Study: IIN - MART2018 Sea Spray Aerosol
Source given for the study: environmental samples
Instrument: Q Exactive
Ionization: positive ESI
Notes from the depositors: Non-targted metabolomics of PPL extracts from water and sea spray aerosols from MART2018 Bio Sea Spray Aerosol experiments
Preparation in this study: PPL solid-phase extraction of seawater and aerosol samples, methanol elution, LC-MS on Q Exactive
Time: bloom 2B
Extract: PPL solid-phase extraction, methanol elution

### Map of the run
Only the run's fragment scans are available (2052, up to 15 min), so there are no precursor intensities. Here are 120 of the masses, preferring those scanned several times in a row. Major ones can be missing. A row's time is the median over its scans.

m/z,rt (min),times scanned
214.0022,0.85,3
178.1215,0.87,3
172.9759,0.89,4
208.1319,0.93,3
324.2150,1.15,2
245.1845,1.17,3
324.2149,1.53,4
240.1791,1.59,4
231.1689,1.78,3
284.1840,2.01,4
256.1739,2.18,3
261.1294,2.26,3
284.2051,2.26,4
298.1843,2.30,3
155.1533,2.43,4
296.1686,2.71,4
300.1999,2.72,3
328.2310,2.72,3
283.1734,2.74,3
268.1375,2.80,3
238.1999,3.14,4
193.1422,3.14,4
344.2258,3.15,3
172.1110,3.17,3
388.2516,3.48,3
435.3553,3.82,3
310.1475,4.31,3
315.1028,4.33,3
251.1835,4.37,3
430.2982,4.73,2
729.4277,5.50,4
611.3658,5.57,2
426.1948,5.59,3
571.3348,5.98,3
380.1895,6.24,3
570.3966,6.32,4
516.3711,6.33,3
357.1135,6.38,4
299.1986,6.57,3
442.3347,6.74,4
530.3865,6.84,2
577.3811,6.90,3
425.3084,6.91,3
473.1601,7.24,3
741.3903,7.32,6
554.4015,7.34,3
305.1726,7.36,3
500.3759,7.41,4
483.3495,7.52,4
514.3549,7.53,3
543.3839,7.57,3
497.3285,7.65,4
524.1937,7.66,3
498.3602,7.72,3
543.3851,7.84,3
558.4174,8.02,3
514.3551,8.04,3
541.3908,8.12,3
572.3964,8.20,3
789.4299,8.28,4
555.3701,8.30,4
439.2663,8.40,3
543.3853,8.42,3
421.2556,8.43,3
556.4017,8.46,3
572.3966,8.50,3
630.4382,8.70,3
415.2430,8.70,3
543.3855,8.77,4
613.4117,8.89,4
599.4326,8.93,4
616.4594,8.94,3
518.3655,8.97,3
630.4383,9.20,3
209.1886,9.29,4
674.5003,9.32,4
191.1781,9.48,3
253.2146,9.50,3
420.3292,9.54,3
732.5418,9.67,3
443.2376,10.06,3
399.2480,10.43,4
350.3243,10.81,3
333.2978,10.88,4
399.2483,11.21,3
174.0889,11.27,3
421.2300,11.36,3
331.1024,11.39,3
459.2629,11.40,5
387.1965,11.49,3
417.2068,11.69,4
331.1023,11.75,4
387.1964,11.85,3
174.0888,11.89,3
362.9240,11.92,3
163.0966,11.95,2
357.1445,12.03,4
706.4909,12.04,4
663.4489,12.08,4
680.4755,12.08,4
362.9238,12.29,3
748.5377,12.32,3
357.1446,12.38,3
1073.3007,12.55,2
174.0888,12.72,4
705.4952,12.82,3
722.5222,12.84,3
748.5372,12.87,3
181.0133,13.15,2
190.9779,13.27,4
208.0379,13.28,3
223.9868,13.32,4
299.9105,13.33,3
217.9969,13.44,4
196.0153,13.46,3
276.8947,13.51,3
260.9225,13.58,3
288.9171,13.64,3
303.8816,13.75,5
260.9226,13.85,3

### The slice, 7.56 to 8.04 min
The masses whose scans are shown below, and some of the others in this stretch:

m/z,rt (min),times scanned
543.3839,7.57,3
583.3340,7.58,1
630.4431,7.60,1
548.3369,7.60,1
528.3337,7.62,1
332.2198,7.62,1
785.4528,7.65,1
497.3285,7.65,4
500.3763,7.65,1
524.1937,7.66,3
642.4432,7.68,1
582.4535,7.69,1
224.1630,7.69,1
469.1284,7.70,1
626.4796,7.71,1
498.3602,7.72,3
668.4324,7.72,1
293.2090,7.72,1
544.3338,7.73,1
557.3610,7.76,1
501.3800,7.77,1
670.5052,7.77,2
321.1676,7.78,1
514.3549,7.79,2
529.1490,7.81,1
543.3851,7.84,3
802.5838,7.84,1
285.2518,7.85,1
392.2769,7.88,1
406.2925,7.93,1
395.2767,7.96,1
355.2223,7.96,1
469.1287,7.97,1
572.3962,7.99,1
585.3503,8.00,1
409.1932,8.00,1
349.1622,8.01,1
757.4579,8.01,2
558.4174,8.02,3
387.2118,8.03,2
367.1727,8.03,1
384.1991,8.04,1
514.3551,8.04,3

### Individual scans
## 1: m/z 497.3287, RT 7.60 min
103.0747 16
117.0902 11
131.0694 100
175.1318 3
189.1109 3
Fragments: 131.0694 C6H11O3+, 103.0747 C5H11O2+. Best ion formula, uncertain: C24H49O10+. Estimated probability 0.84.

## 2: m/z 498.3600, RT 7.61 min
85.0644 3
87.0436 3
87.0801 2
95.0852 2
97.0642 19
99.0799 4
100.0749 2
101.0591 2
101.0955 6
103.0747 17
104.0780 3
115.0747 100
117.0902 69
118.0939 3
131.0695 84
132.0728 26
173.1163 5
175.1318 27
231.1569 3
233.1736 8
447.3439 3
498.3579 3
Fragments: 131.0695 C6H11O3+, 115.0747 C6H11O2+. Ion C24H52NO9+, likely [M+NH4]+ of C24H48O9; structure open. Estimated probability 0.74.

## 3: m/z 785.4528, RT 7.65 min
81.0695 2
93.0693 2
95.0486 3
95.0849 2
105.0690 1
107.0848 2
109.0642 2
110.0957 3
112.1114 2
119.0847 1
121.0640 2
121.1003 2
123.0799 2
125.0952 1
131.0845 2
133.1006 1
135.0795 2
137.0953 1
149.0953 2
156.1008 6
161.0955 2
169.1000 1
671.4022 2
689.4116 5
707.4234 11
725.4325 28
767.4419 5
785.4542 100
Neutral losses: H2O to 767.4419, C2H4O2 to 725.4325. Assigned ions: 725.4325 C41H61N2O9+, 707.4234 C41H59N2O8+, 156.1008 C8H14NO2+. Best ion formula, uncertain: C43H65N2O11+. Estimated probability 0.64.

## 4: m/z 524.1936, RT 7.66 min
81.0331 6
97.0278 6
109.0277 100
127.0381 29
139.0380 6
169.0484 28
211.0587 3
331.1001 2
Fragments: 127.0381 C6H7O3+, 109.0277 C6H5O2+. Tentatively CC(=O)OCC(COC(C)=O)OC1OC(COC(C)=O)C(OC(C)=O)C(OC(C)=O)C1OC(C)=O or a related isomer (C21H30O14, [M+NH4]+). Estimated probability 0.52.
Possible structures for C21H30O14 [M+NH4]+ (probability):
- CC(=O)OCC(COC(C)=O)OC1OC(COC(C)=O)C(OC(C)=O)C(OC(C)=O)C1OC(C)=O (0.24)
- CC(=O)OCC(COC1OC(COC(C)=O)C(OC(C)=O)C(OC(C)=O)C1OC(C)=O)OC(C)=O (0.12)
- something else (0.64)

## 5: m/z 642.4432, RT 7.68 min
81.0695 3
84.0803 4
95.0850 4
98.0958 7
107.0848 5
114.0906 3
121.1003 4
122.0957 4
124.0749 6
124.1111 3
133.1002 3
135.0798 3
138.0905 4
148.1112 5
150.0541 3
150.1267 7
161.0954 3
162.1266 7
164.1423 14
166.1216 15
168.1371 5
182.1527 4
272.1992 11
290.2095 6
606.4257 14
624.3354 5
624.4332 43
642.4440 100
Neutral losses: H2O to 624.4332. Assigned product ions: 624.4332 C37H58N3O5+, 166.1216 C10H16NO+, 164.1423 C11H18N+. Best ion formula, uncertain: C37H60N3O6+. Estimated probability 0.54.

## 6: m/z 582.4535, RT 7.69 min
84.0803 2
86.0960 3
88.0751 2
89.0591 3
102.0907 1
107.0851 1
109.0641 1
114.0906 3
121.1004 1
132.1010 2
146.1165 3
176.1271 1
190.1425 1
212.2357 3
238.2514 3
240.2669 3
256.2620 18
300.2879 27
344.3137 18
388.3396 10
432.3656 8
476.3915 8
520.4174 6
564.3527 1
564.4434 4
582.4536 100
Neutral losses: H2O to 564.4434. Ranked ion formulas (unconfirmed): C30H64NO9+, score 0.83. If right, neutral C30H63NO9, [M+H]+. If C30H64NO9+: fragment formulas: 476.3915 C26H54NO6+, 432.3656 C24H50NO5+, 388.3396 C22H46NO4+, 344.3137 C20H42NO3+, 300.2879 C18H38NO2+, 256.2620 C16H34NO+. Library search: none.

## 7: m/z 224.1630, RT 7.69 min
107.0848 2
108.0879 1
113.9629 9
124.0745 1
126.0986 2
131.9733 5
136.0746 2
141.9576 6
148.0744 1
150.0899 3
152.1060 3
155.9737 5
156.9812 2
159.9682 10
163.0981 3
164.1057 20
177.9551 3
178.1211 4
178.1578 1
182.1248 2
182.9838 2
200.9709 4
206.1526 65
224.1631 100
Neutral losses: H2O to 206.1526. Assigned product ions: 206.1526 C13H20NO+, 164.1057 C10H14NO+. Ion C13H22NO2+, likely [M+H]+ of C13H21NO2; structure open. Estimated probability 0.85.

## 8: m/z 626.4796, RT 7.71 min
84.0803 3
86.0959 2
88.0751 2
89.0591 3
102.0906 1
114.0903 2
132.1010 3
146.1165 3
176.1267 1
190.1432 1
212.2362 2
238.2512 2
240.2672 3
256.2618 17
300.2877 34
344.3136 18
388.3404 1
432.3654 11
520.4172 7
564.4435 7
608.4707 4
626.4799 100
Neutral losses: H2O to 608.4707. Assigned product ions: 564.4435 C30H62NO8+, 520.4172 C28H58NO7+, 432.3654 C24H50NO5+, 344.3136 C20H42NO3+, 300.2877 C18H38NO2+, 256.2618 C16H34NO+. Best ion formula, uncertain: C32H68NO10+. Estimated probability 0.70.
Possible structures for C32H67NO10 [M+H]+ (probability):
- CCCCCCCCCCCCN(CCOCCO)CCOCCOCCOCCOCCOCCOCCOCCO (in silico) (0.14)
- something else (0.86)

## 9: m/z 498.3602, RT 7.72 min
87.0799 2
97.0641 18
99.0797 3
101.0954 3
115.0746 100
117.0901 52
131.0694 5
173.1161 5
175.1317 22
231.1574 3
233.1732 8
Assigned product ions: 175.1317 C9H19O3+, 117.0901 C6H13O2+, 115.0746 C6H11O2+. Ion C24H52NO9+, likely [M+NH4]+ of C24H48O9; structure open. Estimated probability 0.92.

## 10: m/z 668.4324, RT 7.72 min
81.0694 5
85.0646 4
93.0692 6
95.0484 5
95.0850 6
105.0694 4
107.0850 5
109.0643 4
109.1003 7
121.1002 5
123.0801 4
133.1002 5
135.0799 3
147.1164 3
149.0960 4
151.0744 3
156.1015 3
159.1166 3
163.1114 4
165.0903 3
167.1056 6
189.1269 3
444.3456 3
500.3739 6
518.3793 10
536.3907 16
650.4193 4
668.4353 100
Neutral losses: C5H8O4 to 536.3907. Assigned product ions: 536.3907 C31H54NO6+, 518.3793 C31H52NO5+, 167.1056 C10H15O2+, 109.1003 C8H13+, 95.0850 C7H11+, 93.0692 C7H9+. Best ion formula, uncertain: C36H62NO10+. Estimated probability 0.84.

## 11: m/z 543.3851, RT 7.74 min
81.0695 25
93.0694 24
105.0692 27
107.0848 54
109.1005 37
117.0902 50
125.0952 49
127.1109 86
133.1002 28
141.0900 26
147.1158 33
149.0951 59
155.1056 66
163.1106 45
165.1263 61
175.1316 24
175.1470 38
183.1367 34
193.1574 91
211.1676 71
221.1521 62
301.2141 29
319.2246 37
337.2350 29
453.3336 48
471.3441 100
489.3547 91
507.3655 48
Fragments: 489.3547 C30H49O5+, 471.3441 C30H47O4+. Ion C30H55O8+, likely [M+H]+ of C30H54O8; structure open. Estimated probability 0.93.

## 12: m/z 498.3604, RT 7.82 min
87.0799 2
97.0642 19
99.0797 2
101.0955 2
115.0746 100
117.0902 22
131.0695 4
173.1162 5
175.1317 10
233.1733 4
Fragments: 117.0902 C6H13O2+, 115.0746 C6H11O2+, 97.0642 C6H9O+. Ion C24H52NO9+, likely [M+NH4]+ of C24H48O9; structure open. Estimated probability 0.92.

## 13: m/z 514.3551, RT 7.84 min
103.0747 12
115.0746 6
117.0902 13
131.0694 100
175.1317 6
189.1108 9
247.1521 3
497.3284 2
Peaks explained: 189.1108 C9H17O4+, 131.0694 C6H11O3+, 117.0902 C6H13O2+, 103.0747 C5H11O2+. Ion C24H52NO10+, likely [M+NH4]+ of C24H48O10; structure open. Estimated probability 0.98. Likely class: Organooxygen compounds.
Possible structures for C24H48O10 [M+NH4]+ (probability):
- CC(O)COC(C)COC(C)COC(C)COC(C)COC(C)COC(C)COC(C)C(=O)O (in silico) (0.13)
- CC(O)COC(C)COC(C)COC(C)COC(C)COC(C)COC(C)COCCC(=O)O (0.10)
- CC(O)COC(C)COC(C)COC(C)C(=O)OC(C)COC(C)COC(C)COC(C)CO (0.04)
- something else (0.73)

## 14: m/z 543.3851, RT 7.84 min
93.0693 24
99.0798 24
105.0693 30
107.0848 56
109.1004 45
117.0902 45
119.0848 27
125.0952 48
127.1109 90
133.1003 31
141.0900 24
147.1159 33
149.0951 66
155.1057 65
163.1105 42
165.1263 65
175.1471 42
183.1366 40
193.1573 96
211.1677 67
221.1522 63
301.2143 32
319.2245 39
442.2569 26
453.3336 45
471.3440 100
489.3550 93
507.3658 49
Ion C30H55O8+, likely [M+H]+ of C30H54O8; structure open. Estimated probability 0.93. Likely class: Prenol lipids.

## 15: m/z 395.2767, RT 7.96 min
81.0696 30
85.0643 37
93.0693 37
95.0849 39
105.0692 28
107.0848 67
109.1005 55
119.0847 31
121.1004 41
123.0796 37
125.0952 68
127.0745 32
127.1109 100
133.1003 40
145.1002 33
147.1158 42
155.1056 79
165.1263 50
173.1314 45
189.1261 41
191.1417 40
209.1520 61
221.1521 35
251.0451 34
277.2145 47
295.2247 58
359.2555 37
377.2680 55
The ion is C23H39O5+. Estimated probability 0.98.

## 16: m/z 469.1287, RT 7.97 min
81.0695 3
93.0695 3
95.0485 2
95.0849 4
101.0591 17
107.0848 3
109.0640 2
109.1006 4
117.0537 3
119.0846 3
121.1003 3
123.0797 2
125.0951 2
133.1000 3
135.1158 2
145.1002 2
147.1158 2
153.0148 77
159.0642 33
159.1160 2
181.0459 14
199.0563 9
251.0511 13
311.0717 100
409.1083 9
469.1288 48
Assigned product ions: 311.0717 C12H16NaO8+, 159.0642 C7H11O4+, 153.0148 C5H6NaO4+. Ion C19H26NaO12+, likely [M+Na]+ of C19H26O12; structure open. Estimated probability 0.98.

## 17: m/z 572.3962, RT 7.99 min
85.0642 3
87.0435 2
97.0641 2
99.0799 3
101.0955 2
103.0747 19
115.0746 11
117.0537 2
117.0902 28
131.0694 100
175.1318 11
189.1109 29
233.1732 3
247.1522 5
Fragments: 189.1109 C9H17O4+, 131.0694 C6H11O3+. Ion C27H58NO11+, likely [M+NH4]+ of C27H54O11; structure open. Estimated probability 0.97.
Possible structures for C27H54O11 [M+NH4]+ (probability):
- CC(O)COC(C)COC(C)COC(C)COC(C)COC(C)COC(C)COC(C)COC(C)C(=O)O (in silico) (0.21)
- CC(O)COC(C)COC(C)COC(C)C(=O)OC(C)COC(C)COC(C)COC(C)COC(C)CO (0.06)
- CC(O)COC(C)COC(C)COC(C)COC(C)COC(C)COC(C)COC(C)COCCC(=O)O (0.04)
- something else (0.69)

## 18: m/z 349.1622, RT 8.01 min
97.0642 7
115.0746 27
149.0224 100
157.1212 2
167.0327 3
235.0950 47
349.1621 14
Fragment formulas: 235.0950 C13H15O4+, 149.0224 C8H5O3+, 115.0746 C6H11O2+. The ion is C19H25O6+. Estimated probability 0.99.

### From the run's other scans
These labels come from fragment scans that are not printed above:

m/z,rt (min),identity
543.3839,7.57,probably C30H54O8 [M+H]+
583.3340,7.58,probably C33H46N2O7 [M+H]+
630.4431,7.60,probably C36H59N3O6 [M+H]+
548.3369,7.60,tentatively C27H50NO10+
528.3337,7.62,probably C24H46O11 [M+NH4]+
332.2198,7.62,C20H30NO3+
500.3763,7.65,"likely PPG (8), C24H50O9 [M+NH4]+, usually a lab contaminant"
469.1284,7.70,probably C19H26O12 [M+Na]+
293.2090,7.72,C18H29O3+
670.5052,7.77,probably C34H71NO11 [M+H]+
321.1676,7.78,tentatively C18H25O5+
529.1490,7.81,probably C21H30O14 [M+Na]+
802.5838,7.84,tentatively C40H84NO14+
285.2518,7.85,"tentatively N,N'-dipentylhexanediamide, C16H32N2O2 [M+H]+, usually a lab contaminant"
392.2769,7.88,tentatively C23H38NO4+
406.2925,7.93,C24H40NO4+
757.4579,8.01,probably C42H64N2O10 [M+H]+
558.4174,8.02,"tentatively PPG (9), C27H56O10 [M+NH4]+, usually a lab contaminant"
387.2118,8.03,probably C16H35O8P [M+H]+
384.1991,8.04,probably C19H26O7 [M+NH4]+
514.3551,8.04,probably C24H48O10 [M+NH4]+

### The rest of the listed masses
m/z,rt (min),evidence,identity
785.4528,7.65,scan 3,tentatively C43H65N2O11+
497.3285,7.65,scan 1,tentatively C24H49O10+
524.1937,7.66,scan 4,"tentatively CC(=O)OCC(COC(C)=O)OC1OC(COC(C)=O)C(OC(C)=O)C(OC(C)=O)C1OC(C)=O or an isomer, C21H30O14 [M+NH4]+"
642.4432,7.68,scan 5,tentatively C37H60N3O6+
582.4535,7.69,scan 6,not assigned
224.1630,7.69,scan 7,probably C13H21NO2 [M+H]+
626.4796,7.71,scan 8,tentatively C32H68NO10+
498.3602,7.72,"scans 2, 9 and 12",probably C24H48O9 [M+NH4]+
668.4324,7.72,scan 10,tentatively C36H62NO10+
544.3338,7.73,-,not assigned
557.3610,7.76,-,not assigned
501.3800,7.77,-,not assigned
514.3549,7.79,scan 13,probably C24H48O10 [M+NH4]+
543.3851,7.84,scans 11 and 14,probably C30H54O8 [M+H]+
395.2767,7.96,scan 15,C23H39O5+
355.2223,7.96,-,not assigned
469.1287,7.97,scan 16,probably C19H26O12 [M+Na]+
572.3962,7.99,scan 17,probably C27H54O11 [M+NH4]+
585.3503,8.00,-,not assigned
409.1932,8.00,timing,probably [M+Na]+ of the molecule that gives 387.2118 (C16H35O8P)
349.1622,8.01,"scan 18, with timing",probably [M+H-H2O]+ of the molecule that gives 384.1991 (C19H26O7)
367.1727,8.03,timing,probably [M+H]+ of the molecule that gives 384.1991 (C19H26O7)

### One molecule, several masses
- At 8.03 min, 2 masses probably come from one molecule, C16H35O8P: 387.2118 [M+H]+ and 409.1932 [M+Na]+.
- At 8.04 min, 3 masses probably come from one molecule, C19H26O7: 384.1991 [M+NH4]+, 367.1727 [M+H]+ and 349.1622 [M+H-H2O]+.